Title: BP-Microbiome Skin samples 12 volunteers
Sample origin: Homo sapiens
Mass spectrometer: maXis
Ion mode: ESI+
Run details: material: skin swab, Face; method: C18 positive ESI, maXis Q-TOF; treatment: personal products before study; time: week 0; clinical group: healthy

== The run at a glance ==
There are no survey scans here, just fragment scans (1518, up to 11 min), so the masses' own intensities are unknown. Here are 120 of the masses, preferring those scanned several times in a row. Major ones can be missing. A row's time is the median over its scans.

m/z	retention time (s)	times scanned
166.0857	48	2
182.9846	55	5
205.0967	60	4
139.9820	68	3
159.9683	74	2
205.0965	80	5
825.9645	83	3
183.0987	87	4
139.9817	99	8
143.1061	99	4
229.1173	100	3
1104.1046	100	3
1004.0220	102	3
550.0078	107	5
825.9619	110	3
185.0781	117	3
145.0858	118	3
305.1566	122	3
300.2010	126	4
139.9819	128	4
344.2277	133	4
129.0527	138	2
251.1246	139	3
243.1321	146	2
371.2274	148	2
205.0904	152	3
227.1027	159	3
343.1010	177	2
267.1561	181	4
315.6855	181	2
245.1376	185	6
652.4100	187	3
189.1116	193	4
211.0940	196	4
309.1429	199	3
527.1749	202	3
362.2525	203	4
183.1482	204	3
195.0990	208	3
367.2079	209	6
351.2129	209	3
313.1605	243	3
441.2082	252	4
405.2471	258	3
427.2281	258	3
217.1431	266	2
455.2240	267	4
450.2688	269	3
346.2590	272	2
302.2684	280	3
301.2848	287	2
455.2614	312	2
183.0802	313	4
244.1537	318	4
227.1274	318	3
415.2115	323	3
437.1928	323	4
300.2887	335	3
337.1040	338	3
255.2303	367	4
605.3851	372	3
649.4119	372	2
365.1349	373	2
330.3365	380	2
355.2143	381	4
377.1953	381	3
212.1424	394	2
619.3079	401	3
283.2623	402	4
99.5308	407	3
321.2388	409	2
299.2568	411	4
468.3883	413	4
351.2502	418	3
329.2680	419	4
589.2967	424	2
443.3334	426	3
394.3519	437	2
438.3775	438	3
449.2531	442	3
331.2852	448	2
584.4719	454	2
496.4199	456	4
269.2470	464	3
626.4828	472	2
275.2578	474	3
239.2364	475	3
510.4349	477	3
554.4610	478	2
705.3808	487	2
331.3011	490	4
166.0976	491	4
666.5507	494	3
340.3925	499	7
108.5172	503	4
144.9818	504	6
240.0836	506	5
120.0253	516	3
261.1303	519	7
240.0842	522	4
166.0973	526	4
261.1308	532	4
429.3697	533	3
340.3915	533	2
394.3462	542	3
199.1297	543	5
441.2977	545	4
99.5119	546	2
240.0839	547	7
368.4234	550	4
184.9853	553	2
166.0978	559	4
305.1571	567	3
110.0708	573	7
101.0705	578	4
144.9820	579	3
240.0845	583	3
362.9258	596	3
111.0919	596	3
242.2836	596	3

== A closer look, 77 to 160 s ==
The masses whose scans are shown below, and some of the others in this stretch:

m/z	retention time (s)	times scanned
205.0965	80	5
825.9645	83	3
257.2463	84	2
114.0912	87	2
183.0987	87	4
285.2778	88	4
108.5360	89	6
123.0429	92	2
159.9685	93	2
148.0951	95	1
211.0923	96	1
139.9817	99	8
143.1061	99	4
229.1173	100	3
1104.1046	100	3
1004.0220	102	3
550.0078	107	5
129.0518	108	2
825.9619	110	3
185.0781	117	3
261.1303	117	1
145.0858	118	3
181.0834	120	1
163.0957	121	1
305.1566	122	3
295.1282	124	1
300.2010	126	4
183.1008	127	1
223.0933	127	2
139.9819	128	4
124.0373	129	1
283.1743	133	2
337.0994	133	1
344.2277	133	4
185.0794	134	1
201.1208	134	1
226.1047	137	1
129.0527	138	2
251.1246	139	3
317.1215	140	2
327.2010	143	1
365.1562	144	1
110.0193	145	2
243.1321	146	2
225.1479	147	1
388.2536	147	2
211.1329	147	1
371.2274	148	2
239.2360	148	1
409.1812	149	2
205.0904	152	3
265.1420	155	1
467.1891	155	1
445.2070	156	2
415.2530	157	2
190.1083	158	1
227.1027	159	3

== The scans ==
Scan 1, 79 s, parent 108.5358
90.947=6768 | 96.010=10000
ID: Reads as inorganic or metal-containing ion. A better scan would help confirm this. (p = 0.71)

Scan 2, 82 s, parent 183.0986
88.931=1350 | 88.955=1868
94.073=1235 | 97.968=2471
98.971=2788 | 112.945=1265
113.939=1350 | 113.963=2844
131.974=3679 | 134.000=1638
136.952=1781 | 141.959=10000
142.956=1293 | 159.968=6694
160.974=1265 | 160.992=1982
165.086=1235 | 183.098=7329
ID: Reads as inorganic or metal-containing ion. A better scan would help confirm this. (p = 0.78)

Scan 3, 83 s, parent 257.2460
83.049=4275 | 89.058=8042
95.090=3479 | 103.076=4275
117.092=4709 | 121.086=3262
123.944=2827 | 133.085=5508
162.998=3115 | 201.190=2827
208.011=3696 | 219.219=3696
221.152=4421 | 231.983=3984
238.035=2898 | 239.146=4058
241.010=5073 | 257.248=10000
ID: Tentative composition C16H33O2+. A better scan would help confirm this. Some main peaks are unassigned, so the spectrum may be mixed.

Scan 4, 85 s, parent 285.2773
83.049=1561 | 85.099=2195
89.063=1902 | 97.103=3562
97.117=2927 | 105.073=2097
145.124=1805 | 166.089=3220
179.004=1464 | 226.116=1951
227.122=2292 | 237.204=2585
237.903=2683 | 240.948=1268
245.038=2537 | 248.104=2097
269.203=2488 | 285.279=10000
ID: Tentative composition C18H37O2+. A better scan would help confirm this. Some main peaks are unassigned, so the spectrum may be mixed.

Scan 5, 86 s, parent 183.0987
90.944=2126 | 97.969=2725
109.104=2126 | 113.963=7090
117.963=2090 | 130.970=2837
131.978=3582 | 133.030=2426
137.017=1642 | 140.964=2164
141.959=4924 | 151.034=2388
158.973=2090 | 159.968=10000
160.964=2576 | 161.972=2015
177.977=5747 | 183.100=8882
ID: Reads as inorganic or metal-containing ion. A better scan would help confirm this. (p = 0.78)

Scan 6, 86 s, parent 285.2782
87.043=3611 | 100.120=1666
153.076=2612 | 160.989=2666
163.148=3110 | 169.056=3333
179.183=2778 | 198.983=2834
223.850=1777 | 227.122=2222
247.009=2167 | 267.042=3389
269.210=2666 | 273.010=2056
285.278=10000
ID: Tentative composition C18H37O2+. A better scan would help confirm this. Some main peaks are unassigned, so the spectrum may be mixed.

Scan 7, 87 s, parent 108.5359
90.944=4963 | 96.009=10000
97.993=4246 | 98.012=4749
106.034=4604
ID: Reads as inorganic or metal-containing ion. A better scan would help confirm this. (p = 0.78)

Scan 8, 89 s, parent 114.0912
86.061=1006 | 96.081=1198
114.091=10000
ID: Likely formula C6H11NO ([M+H]+, ion C6H12NO+). (p = 0.87).
Peaks:
86.061 = C4H8NO+ (loss of C2H4)
96.081 = C6H10N+ (loss of H2O)
114.091 = C6H12NO+ precursor

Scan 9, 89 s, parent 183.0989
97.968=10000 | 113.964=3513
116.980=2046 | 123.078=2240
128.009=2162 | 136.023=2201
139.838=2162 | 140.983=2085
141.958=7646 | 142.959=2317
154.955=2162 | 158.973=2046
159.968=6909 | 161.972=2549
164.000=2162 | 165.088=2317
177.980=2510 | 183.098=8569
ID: Reads as inorganic or metal-containing ion. A better scan would help confirm this. (p = 0.78)

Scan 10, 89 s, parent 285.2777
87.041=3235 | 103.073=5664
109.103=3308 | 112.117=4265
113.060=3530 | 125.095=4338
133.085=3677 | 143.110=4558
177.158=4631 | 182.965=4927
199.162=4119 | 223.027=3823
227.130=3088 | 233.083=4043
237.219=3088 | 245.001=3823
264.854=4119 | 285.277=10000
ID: Tentative composition C18H37O2+. A better scan would help confirm this. Some main peaks are unassigned, so the spectrum may be mixed.

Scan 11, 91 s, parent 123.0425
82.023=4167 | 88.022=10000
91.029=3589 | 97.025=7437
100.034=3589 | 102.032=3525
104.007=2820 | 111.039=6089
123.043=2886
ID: Tentative composition C5H8NaO2+. Another ion of the same compound would help confirm this. Some main peaks are unassigned, so the spectrum may be mixed.

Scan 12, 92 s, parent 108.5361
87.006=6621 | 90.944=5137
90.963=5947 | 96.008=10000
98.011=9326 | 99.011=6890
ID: Reads as inorganic or metal-containing ion. A better scan would help confirm this. (p = 0.74)

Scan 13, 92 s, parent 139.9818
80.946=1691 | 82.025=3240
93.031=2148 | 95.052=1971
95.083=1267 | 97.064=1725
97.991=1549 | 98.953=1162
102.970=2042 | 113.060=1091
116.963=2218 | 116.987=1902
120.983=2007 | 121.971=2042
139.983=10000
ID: Reads as inorganic or metal-containing ion. A better scan would help confirm this. (p = 0.75)

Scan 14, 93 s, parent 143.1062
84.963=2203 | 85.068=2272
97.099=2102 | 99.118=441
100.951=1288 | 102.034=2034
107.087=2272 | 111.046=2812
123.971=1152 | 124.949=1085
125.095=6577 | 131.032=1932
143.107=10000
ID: Likely formula C8H14O2 ([M+H]+, ion C8H15O2+).

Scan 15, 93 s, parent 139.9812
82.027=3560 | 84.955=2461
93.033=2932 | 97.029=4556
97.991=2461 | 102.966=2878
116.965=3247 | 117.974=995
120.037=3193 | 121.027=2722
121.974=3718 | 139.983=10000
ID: Reads as inorganic or metal-containing ion. A better scan would help confirm this. (p = 0.77)

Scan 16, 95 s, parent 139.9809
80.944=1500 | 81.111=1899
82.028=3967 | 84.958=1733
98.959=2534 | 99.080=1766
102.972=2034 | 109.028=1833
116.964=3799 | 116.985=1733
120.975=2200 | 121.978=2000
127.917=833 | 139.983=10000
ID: Reads as inorganic or metal-containing ion. A better scan would help confirm this. (p = 0.63)

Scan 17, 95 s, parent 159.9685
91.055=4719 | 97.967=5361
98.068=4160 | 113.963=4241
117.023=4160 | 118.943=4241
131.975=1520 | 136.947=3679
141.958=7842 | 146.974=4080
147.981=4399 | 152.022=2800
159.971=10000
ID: Tentative composition C4H2NO4S+. A better scan would help confirm this.

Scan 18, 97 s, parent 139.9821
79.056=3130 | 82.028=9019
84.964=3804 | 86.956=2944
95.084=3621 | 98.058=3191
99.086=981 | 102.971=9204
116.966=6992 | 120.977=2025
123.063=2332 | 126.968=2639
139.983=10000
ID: Reads as inorganic or metal-containing ion. A better scan would help confirm this. (p = 0.74)

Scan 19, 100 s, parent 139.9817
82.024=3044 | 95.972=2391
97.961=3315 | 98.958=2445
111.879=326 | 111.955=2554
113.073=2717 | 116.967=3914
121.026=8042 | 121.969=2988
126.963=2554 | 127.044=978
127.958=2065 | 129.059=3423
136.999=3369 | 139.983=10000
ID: Reads as inorganic or metal-containing ion. A better scan would help confirm this. (p = 0.76)

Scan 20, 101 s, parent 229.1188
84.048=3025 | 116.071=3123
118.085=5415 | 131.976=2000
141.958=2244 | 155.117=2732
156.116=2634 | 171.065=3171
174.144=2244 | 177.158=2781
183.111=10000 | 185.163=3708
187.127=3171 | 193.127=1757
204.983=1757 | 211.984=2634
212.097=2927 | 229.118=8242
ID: Likely formula C10H16N2O4 ([M+H]+, ion C10H17N2O4+).

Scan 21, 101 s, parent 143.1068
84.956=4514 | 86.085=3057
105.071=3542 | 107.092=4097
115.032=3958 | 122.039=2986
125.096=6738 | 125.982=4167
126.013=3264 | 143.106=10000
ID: Likely formula C8H14O2 ([M+H]+, ion C8H15O2+).

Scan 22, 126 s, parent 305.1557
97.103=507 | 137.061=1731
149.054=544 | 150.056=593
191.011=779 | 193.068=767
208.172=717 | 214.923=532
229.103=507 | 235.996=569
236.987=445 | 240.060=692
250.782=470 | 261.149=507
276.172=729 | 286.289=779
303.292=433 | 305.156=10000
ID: Ion formula C12H26NaO7+; adduct and structure open. Another ion of the same compound would help confirm this.

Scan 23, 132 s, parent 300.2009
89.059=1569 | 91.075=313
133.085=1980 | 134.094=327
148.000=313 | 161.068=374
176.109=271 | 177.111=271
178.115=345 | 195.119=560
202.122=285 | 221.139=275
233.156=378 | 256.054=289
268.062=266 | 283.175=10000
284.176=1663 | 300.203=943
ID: Hexaethylene glycol, OCCOCCOCCOCCOCCOCCO; C12H26O7, [M+NH4]+. No standard was run. (p = 0.91). Likely class: Organooxygen compounds.
Possible structures for C12H26O7 [M+NH4]+ (probability):
Hexaethylene glycol, OCCOCCOCCOCCOCCOCCO 91%
not listed 9%
Peaks:
89.059 = C4H9O2+ (*CCOCCO)
133.085 = C6H13O3+ (*CCOCCOCCO)
283.175 = C12H27O7+ (loss of NH3)
300.203 = C12H30NO7+ precursor

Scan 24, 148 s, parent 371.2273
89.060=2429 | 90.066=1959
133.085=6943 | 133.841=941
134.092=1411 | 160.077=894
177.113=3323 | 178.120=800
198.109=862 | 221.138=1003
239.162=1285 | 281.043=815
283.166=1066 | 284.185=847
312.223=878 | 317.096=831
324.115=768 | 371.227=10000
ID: Ion formula C16H35O9+; adduct and structure open. (p = 0.94).
Peaks:
89.060 = C4H9O2+
133.085 = C6H13O3+
177.113 = C8H17O4+
221.138 = C10H21O5+
371.227 = C16H35O9+ precursor

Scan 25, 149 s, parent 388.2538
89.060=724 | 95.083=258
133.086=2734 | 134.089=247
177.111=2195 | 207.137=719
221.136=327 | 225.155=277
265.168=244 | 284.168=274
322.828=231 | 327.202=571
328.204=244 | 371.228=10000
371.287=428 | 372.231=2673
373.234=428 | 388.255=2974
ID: Likely Octaethylene glycol, OCCOCCOCCOCCOCCOCCOCCOCCO (C16H34O9, [M+NH4]+). (p = 0.86). Likely class: Organooxygen compounds.
Possible structures for C16H34O9 [M+NH4]+ (probability):
Octaethylene glycol, OCCOCCOCCOCCOCCOCCOCCOCCO 86%
not listed 14%
Peaks:
89.060 = C4H9O2+ (*CCOCCO)
133.086 = C6H13O3+ (*CCOCCOCCO)
177.111 = C8H17O4+ (*CCOCCOCCOCCO)
207.137 = C13H19O2+
327.202 = C14H31O8+ (*OCCOCCOCCOCCOCCOCCOCCO)
371.228 = C16H35O9+ (loss of NH3)
388.255 = C16H38NO9+ precursor

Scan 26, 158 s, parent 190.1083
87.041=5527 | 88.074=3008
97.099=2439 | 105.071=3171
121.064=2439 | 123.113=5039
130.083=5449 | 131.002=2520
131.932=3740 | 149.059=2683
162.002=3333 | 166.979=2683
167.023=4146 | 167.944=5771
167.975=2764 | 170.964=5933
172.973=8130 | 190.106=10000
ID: Ion formula C8H16NO4+; adduct and structure open. A better scan would help confirm this. Some main peaks are unassigned, so the spectrum may be mixed.

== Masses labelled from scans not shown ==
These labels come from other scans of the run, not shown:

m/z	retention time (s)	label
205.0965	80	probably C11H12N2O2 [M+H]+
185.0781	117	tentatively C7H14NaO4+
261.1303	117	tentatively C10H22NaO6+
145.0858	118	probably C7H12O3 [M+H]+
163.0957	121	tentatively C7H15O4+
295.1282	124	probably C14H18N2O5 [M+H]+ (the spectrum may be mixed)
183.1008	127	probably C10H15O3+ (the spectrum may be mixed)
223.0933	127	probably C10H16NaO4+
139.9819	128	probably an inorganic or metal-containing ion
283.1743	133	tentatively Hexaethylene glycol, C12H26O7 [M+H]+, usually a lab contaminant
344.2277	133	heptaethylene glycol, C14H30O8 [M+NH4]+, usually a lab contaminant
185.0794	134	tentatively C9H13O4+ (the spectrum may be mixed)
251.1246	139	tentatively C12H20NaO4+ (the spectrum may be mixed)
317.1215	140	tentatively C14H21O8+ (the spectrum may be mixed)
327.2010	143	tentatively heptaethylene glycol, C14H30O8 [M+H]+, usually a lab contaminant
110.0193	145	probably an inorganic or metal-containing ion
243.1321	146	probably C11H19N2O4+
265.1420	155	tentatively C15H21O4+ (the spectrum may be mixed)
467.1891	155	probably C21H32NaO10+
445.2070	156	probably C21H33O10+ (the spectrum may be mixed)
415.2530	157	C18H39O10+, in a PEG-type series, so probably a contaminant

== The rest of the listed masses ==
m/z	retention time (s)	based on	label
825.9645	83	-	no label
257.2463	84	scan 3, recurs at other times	tentatively C16H33O2+ (the spectrum may be mixed) (perhaps background, or a peak's tail)
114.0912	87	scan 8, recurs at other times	probably C6H11NO [M+H]+ (perhaps background, or a peak's tail)
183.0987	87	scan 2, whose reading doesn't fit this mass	no label
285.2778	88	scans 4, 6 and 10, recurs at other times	tentatively C18H37O2+ (the spectrum may be mixed) (perhaps background, or a peak's tail)
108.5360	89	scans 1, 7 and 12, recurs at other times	probably an inorganic or metal-containing ion (perhaps background, or a peak's tail)
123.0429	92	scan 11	tentatively C5H8NaO2+ (the spectrum may be mixed)
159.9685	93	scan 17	tentatively C4H2NO4S+
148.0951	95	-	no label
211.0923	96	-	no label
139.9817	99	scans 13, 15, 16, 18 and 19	probably an inorganic or metal-containing ion
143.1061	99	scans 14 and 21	probably C8H14O2 [M+H]+
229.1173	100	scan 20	probably C10H16N2O4 [M+H]+
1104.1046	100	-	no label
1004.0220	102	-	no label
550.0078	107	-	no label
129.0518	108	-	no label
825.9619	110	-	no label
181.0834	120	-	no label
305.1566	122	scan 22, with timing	probably [M+Na]+ of the molecule that gives 300.2010 (Hexaethylene glycol), usually a lab contaminant
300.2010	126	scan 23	Hexaethylene glycol, C12H26O7 [M+NH4]+, usually a lab contaminant
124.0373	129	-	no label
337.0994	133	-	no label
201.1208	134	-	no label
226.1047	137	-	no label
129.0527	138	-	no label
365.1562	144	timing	probably [M+K]+ of the molecule that gives 327.2010 (tentatively heptaethylene glycol), usually a lab contaminant
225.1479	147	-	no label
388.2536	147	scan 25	likely Octaethylene glycol, C16H34O9 [M+NH4]+, usually a lab contaminant
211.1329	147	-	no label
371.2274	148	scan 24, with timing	probably [M+H]+ of the molecule that gives 388.2536 (likely Octaethylene glycol), usually a lab contaminant
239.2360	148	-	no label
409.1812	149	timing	probably [M+K]+ of the molecule that gives 388.2536 (likely Octaethylene glycol), usually a lab contaminant
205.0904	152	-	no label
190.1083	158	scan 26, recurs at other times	probably C8H16NO4+ (the spectrum may be mixed) (perhaps background, or a peak's tail)
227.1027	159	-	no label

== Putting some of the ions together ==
- At 126 s, 2 masses probably come from one molecule, Hexaethylene glycol (C12H26O7), usually a lab contaminant: 300.2010 [M+NH4]+ and 305.1566 [M+Na]+.
- At 143 s, 2 masses probably come from one molecule, tentatively heptaethylene glycol (C14H30O8), usually a lab contaminant: 327.2010 [M+H]+ and 365.1562 [M+K]+.
- At 147 s, 3 masses probably come from one molecule, likely Octaethylene glycol (C16H34O9), usually a lab contaminant: 388.2536 [M+NH4]+, 371.2274 [M+H]+ and 409.1812 [M+K]+.